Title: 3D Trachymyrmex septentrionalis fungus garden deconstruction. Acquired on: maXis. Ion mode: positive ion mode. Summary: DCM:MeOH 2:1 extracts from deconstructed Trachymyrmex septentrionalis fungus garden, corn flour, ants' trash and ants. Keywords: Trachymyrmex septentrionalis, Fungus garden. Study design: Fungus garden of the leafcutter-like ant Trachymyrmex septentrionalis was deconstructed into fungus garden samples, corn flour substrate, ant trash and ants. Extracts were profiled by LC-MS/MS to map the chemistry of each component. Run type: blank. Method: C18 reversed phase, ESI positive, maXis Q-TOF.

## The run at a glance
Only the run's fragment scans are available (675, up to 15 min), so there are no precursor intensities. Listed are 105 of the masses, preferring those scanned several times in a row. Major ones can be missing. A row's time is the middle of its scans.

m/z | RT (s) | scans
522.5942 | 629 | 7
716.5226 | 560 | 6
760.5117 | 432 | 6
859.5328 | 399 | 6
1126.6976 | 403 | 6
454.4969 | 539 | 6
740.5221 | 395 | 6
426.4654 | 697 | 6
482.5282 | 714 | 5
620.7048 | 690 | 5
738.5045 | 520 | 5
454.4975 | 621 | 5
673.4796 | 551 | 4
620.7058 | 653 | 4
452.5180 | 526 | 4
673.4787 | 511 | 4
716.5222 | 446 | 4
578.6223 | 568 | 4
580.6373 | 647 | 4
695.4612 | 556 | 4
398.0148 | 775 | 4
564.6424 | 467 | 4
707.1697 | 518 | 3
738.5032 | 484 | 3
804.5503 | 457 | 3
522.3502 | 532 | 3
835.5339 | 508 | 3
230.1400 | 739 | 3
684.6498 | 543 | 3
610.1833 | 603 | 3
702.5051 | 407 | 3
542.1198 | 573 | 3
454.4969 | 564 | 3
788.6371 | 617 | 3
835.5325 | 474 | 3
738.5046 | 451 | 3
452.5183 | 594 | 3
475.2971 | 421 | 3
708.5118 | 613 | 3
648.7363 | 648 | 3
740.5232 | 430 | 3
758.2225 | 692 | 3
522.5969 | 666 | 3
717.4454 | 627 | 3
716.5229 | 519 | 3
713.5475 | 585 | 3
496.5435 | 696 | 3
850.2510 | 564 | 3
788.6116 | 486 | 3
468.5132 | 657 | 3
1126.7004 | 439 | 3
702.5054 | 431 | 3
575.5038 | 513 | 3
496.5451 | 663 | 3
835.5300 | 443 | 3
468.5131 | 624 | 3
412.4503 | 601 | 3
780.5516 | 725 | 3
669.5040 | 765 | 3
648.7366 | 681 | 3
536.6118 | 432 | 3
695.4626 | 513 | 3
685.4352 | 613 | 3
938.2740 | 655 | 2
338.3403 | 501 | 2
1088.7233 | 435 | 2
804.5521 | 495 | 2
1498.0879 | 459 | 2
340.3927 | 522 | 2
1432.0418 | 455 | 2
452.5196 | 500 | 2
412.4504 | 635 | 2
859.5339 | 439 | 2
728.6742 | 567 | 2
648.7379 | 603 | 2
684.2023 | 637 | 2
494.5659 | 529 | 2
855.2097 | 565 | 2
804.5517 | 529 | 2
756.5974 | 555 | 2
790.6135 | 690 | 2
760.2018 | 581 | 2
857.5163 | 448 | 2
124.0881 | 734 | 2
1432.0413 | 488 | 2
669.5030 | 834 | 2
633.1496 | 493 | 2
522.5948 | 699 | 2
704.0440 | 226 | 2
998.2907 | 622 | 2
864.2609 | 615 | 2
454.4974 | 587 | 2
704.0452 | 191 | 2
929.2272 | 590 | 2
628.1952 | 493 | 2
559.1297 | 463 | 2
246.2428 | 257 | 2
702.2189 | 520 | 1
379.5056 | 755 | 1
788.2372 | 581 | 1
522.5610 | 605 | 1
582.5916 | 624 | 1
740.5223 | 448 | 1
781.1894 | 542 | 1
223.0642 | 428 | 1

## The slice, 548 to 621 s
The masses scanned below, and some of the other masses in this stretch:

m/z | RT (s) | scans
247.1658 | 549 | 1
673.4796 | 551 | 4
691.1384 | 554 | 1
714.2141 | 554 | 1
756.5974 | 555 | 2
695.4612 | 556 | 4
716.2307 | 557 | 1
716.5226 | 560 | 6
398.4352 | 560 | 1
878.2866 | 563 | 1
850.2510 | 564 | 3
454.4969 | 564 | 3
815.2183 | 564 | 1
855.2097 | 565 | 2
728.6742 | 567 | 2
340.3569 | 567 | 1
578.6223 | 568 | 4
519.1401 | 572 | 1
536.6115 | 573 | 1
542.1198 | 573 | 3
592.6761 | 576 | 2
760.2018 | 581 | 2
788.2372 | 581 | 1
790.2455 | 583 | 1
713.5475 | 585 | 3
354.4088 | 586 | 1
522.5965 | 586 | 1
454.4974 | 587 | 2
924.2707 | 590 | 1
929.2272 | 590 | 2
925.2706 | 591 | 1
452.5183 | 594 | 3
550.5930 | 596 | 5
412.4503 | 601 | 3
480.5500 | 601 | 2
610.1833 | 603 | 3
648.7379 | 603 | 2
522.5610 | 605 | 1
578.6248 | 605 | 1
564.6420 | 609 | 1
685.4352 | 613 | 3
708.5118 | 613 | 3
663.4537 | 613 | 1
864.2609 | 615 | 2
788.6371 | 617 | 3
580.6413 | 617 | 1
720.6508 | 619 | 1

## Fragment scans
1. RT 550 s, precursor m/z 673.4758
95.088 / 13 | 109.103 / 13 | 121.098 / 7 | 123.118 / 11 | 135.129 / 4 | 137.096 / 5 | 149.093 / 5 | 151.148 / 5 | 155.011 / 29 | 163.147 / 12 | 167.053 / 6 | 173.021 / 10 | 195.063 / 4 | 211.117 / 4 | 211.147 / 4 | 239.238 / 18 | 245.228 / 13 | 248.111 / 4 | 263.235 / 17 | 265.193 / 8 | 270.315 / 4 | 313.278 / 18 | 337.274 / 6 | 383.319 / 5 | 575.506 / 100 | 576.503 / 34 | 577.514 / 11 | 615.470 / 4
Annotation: Likely formula C37H69O8P ([M+H]+, ion C37H70O8P+). Likely class: Glycerophospholipids.
Annotated peaks: 575.506 = C37H67O4+ (H3PO4 lost); 383.319 = C23H43O4+; 337.274 = C21H37O3+; 265.193 = C13H30O3P+; 245.228 = C18H29+; 239.238 = C16H31O+; 211.147 = C9H24O3P+; 173.021 = C3H10O6P+; 155.011 = C3H8O5P+; 151.148 = C11H19+; 137.096 = C9H13O+; 123.118 = C9H15+

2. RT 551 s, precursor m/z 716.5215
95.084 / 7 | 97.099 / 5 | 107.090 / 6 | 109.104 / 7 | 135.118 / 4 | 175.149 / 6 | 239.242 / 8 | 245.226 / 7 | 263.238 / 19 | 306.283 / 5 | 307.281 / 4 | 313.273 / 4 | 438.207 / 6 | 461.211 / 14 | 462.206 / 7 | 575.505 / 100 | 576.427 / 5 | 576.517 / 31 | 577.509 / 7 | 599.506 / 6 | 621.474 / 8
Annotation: phosphatidylethanolamine; PE 34:2; C39H74NO8P; [M+H]+.
Annotated peaks: 576.517 = C33H71NO4P+ (C6H4O4 lost); 575.505 = C37H67O4+ (C2H8NO4P lost); 313.273 = C19H37O3+; 263.238 = C18H31O+; 245.226 = C18H29+; 175.149 = C13H19+

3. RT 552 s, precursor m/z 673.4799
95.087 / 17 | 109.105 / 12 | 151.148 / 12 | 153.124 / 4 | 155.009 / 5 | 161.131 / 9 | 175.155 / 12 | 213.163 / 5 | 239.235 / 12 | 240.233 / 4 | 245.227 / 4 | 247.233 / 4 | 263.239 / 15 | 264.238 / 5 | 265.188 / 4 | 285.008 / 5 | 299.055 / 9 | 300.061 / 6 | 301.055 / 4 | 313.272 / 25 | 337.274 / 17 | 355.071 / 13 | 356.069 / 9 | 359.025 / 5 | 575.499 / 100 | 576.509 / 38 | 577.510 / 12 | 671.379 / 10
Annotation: Composition C37H70O8P+; not identified further.

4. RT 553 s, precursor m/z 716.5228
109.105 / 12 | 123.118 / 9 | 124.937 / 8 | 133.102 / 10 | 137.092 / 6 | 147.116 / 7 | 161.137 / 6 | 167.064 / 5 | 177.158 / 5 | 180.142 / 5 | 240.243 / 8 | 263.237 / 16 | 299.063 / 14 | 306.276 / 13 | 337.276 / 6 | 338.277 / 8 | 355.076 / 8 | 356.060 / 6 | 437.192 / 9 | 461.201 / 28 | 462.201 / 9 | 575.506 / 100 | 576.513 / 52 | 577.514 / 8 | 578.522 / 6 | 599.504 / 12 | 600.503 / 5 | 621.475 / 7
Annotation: Fragments are those of a phosphatidylethanolamine. Mass fits PE 34:2, C39H74NO8P, as [M+H]+.
Annotated peaks: 600.503 = C38H66NO4+; 576.513 = C33H71NO4P+ (C6H4O4 lost); 575.506 = C37H67O4+ (C2H8NO4P lost); 337.276 = C21H37O3+; 263.237 = C18H31O+; 133.102 = C10H13+

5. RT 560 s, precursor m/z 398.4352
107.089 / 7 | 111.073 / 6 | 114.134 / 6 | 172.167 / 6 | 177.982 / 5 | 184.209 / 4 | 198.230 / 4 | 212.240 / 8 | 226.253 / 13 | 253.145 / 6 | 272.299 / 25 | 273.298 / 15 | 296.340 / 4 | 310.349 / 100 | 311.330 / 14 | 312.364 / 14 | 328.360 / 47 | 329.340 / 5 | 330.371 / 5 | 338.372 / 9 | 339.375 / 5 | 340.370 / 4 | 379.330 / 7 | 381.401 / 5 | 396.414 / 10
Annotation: Composition C26H56NO+; not identified further.
Annotated peaks: 328.360 = C21H46NO+ (C5H10 lost); 312.364 = C21H46N+ (C5H10O lost); 311.330 = C21H43O+ (C5H13N lost); 310.349 = C21H44N+ (C5H12O lost); 226.253 = C15H32N+ (C11H24O lost)

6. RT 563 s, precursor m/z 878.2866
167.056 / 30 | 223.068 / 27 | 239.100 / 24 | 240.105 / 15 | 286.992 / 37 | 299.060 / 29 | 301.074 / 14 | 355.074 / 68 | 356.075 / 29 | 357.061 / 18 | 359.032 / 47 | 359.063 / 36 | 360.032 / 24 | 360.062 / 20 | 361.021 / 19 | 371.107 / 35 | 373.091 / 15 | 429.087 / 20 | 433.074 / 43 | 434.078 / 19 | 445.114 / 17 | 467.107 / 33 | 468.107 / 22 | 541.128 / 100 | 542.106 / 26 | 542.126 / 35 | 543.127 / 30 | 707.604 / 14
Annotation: Likely siloxane background ion. This scan alone may not settle the call.

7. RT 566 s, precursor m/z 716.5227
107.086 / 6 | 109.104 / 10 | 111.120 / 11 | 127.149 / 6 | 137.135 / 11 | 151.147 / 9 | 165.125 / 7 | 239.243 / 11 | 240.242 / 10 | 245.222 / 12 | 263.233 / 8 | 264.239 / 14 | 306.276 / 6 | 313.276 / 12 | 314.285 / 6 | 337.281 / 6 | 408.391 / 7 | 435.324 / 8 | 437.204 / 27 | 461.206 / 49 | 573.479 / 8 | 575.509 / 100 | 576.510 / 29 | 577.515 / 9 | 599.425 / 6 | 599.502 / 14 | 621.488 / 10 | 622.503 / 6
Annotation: Fragments are those of a phosphatidylethanolamine. Mass fits PE 34:2, C39H74NO8P, as [M+H]+.
Annotated peaks: 621.488 = C34H70O7P+ (C5H5NO lost); 599.425 = C37H60O4P+; 575.509 = C37H67O4+ (C2H8NO4P lost); 435.324 = C23H48O5P+; 314.285 = C22H36N+; 313.276 = C19H37O3+; 127.149 = C9H19+; 107.086 = C8H11+

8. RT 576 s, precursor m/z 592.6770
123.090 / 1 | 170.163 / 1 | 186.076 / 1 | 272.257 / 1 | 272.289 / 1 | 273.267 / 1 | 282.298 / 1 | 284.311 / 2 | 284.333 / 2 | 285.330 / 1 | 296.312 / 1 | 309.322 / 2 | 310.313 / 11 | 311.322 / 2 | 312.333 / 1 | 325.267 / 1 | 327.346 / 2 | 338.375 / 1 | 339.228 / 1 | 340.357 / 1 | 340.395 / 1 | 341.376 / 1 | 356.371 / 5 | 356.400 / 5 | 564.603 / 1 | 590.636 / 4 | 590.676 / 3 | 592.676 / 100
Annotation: Ion formula probably C41H86N+. This scan alone may not settle the call.

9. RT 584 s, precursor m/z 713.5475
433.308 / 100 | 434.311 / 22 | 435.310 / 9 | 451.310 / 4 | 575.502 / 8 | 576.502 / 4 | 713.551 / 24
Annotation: Ion formula probably C46H74NaO4+. Likely class: Steroids and steroid derivatives.
Annotated peaks: 713.551 = precursor; 433.308 = C28H42NaO2+

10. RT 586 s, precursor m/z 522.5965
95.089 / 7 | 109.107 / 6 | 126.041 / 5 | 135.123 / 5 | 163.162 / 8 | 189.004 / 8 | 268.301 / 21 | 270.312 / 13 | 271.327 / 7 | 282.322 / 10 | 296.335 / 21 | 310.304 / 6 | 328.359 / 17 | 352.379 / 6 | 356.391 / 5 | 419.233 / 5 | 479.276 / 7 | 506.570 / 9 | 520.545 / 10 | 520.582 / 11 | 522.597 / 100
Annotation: Composition C36H76N+; not identified further.

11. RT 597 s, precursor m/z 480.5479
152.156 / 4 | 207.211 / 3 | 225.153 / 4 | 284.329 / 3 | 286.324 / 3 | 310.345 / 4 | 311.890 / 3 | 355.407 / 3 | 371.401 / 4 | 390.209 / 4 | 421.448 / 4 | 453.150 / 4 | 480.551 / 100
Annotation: Ion formula probably C33H70N+. This scan alone may not settle the call.

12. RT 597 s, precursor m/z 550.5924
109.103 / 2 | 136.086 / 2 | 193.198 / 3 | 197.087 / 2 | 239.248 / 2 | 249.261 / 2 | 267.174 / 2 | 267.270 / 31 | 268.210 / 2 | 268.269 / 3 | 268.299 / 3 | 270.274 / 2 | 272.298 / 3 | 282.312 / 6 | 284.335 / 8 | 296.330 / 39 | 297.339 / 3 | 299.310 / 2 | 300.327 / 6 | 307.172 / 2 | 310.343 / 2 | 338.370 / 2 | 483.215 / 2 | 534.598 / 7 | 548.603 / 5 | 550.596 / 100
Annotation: Ion formula probably C37H76NO+. This scan alone may not settle the call.

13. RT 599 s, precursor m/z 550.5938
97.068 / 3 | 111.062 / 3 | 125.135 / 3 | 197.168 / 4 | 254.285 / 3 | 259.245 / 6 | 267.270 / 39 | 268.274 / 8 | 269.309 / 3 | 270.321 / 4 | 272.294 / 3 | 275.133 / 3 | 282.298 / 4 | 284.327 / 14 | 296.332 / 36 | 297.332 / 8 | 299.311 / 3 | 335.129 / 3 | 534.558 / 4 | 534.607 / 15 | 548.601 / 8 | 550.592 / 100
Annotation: Ion formula probably C37H76NO+. This scan alone may not settle the call.
Annotated peaks: 550.592 = precursor; 296.332 = C20H42N+; 272.294 = C17H38NO+; 267.270 = C18H35O+; 254.285 = C17H36N+

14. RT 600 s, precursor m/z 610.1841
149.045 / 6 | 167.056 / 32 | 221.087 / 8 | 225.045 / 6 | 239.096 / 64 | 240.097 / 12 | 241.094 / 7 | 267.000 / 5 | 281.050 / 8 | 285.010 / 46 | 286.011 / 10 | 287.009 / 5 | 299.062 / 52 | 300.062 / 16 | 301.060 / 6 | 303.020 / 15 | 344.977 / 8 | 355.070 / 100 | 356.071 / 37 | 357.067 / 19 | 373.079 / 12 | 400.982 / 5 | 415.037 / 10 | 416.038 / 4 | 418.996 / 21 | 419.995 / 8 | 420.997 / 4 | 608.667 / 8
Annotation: Likely siloxane background ion. This scan alone may not settle the call.

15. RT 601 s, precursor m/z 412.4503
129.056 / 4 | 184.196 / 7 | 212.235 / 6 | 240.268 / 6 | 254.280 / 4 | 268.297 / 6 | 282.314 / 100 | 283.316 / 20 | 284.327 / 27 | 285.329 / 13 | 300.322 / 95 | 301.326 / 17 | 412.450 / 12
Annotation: Ion formula probably C27H58NO+. This scan alone may not settle the call. Much of the strong signal is not assigned to this ion.

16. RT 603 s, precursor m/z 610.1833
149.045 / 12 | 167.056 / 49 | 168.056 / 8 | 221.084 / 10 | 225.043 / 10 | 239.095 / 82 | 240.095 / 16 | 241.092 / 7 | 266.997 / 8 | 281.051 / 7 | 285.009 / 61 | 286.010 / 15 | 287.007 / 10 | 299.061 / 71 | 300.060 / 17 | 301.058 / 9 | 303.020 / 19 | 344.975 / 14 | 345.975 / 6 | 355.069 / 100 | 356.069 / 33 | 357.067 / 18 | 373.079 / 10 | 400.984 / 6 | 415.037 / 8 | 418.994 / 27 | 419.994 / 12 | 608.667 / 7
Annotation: Likely siloxane background ion.

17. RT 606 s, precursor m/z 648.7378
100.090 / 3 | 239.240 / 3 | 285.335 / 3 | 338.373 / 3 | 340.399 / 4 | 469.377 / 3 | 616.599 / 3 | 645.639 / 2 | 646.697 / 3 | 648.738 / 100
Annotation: Ion formula probably C45H94N+. This scan alone may not settle the call.

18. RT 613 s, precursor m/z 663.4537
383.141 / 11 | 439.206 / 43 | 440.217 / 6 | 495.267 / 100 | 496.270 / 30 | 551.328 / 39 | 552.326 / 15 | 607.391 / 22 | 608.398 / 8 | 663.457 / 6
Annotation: Putatively Tris(2,4-di-tert-butylphenyl)phosphate (C42H63O4P, [M+H]+): CC(C)(C)c1ccc(OP(=O)(Oc2ccc(C(C)(C)C)cc2C(C)(C)C)Oc2ccc(C(C)(C)C)cc2C(C)(C)C)c(C(C)(C)C)c1. Belongs to Organic acids and derivatives > Organic phosphoric acids and derivatives.
Annotated peaks: 663.457 = precursor; 607.391 = C38H56O4P+ (C4H8 lost); 551.328 = C34H48O4P+ (C8H16 lost); 495.267 = C30H40O4P+ (C12H24 lost); 439.206 = C26H32O4P+; 383.141 = C22H24O4P+

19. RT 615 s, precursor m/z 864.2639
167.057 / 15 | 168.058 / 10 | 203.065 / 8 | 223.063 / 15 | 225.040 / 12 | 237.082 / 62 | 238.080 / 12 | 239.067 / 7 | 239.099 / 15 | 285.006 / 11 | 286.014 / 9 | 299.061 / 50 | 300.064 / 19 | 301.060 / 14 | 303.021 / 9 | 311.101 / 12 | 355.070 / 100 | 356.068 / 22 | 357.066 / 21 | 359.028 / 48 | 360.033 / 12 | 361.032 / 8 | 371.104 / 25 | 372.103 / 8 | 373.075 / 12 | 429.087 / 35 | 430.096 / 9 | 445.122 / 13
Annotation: Likely siloxane background ion.

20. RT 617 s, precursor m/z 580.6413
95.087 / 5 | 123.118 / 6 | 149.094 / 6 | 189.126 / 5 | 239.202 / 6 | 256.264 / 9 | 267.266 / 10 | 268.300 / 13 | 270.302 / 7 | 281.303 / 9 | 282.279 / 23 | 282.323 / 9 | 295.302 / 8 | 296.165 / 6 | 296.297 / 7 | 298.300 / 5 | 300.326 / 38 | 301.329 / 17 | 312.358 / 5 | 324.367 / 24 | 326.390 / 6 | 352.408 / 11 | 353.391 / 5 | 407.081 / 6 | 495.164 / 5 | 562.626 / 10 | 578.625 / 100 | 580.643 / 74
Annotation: Low-mass fragments fit 123.118 C9H15+. Tentative formulas, best first: C39H82NO+ 0.30. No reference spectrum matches.

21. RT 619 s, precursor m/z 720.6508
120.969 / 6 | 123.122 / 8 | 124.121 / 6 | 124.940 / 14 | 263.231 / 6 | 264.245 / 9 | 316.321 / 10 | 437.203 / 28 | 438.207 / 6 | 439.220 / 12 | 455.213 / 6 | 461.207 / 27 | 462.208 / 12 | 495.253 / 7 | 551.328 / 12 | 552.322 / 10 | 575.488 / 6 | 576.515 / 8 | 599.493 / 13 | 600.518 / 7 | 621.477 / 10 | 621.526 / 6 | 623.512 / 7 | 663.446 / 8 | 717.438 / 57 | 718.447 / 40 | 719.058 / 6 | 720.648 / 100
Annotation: Ion formula probably C43H87NNaO5+. Another ion of the same compound would help confirm this. Much of the strong signal is not assigned to this ion.

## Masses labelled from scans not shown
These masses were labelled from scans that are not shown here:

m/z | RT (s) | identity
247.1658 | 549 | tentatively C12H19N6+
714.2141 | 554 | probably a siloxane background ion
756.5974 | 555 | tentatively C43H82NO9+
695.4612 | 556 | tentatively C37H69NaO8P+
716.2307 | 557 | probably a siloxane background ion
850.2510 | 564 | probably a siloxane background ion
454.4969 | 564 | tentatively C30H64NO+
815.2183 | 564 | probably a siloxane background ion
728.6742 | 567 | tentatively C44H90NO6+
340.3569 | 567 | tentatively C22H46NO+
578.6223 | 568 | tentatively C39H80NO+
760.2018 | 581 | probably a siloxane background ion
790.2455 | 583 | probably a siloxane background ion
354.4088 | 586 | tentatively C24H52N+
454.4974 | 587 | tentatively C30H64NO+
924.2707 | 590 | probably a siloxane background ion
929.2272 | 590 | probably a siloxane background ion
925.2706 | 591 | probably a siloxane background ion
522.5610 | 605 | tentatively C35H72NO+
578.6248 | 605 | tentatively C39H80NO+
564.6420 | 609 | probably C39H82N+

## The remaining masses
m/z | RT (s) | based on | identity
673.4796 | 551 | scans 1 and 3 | probably C37H69O8P [M+H]+
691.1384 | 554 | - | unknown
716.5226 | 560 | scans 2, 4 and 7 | PE 34:2, C39H74NO8P [M+H]+
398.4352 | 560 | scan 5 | C26H56NO+
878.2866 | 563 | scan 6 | probably a siloxane background ion
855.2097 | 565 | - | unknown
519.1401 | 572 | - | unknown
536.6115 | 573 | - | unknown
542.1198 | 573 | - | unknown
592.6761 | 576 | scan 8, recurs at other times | tentatively C41H86N+ (perhaps background, or a peak's tail)
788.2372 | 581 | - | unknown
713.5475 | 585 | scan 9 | tentatively C46H74NaO4+
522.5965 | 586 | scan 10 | probably C36H76N+
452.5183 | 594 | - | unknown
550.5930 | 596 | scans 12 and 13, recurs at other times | tentatively C37H76NO+ (perhaps background, or a peak's tail)
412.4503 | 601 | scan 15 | tentatively C27H58NO+ (the spectrum may be mixed)
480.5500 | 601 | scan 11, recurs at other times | tentatively C33H70N+ (perhaps background, or a peak's tail)
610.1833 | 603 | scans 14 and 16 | probably a siloxane background ion
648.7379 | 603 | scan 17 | tentatively C45H94N+
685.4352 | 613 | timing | probably [M+Na]+ of the molecule that gives 663.4537 (putatively Tris(2,4-di-tert-butylphenyl)phosphate), usually a lab contaminant
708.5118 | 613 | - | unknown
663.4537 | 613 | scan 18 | putatively Tris(2,4-di-tert-butylphenyl)phosphate, C42H63O4P [M+H]+, usually a lab contaminant
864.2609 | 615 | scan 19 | probably a siloxane background ion
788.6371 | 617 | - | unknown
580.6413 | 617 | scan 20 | unknown
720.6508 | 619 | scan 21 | tentatively C43H87NNaO5+ (the spectrum may be mixed)

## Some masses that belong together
- At 613 s, 2 masses probably come from one molecule, putatively Tris(2,4-di-tert-butylphenyl)phosphate (C42H63O4P), usually a lab contaminant: 663.4537 [M+H]+ and 685.4352 [M+Na]+.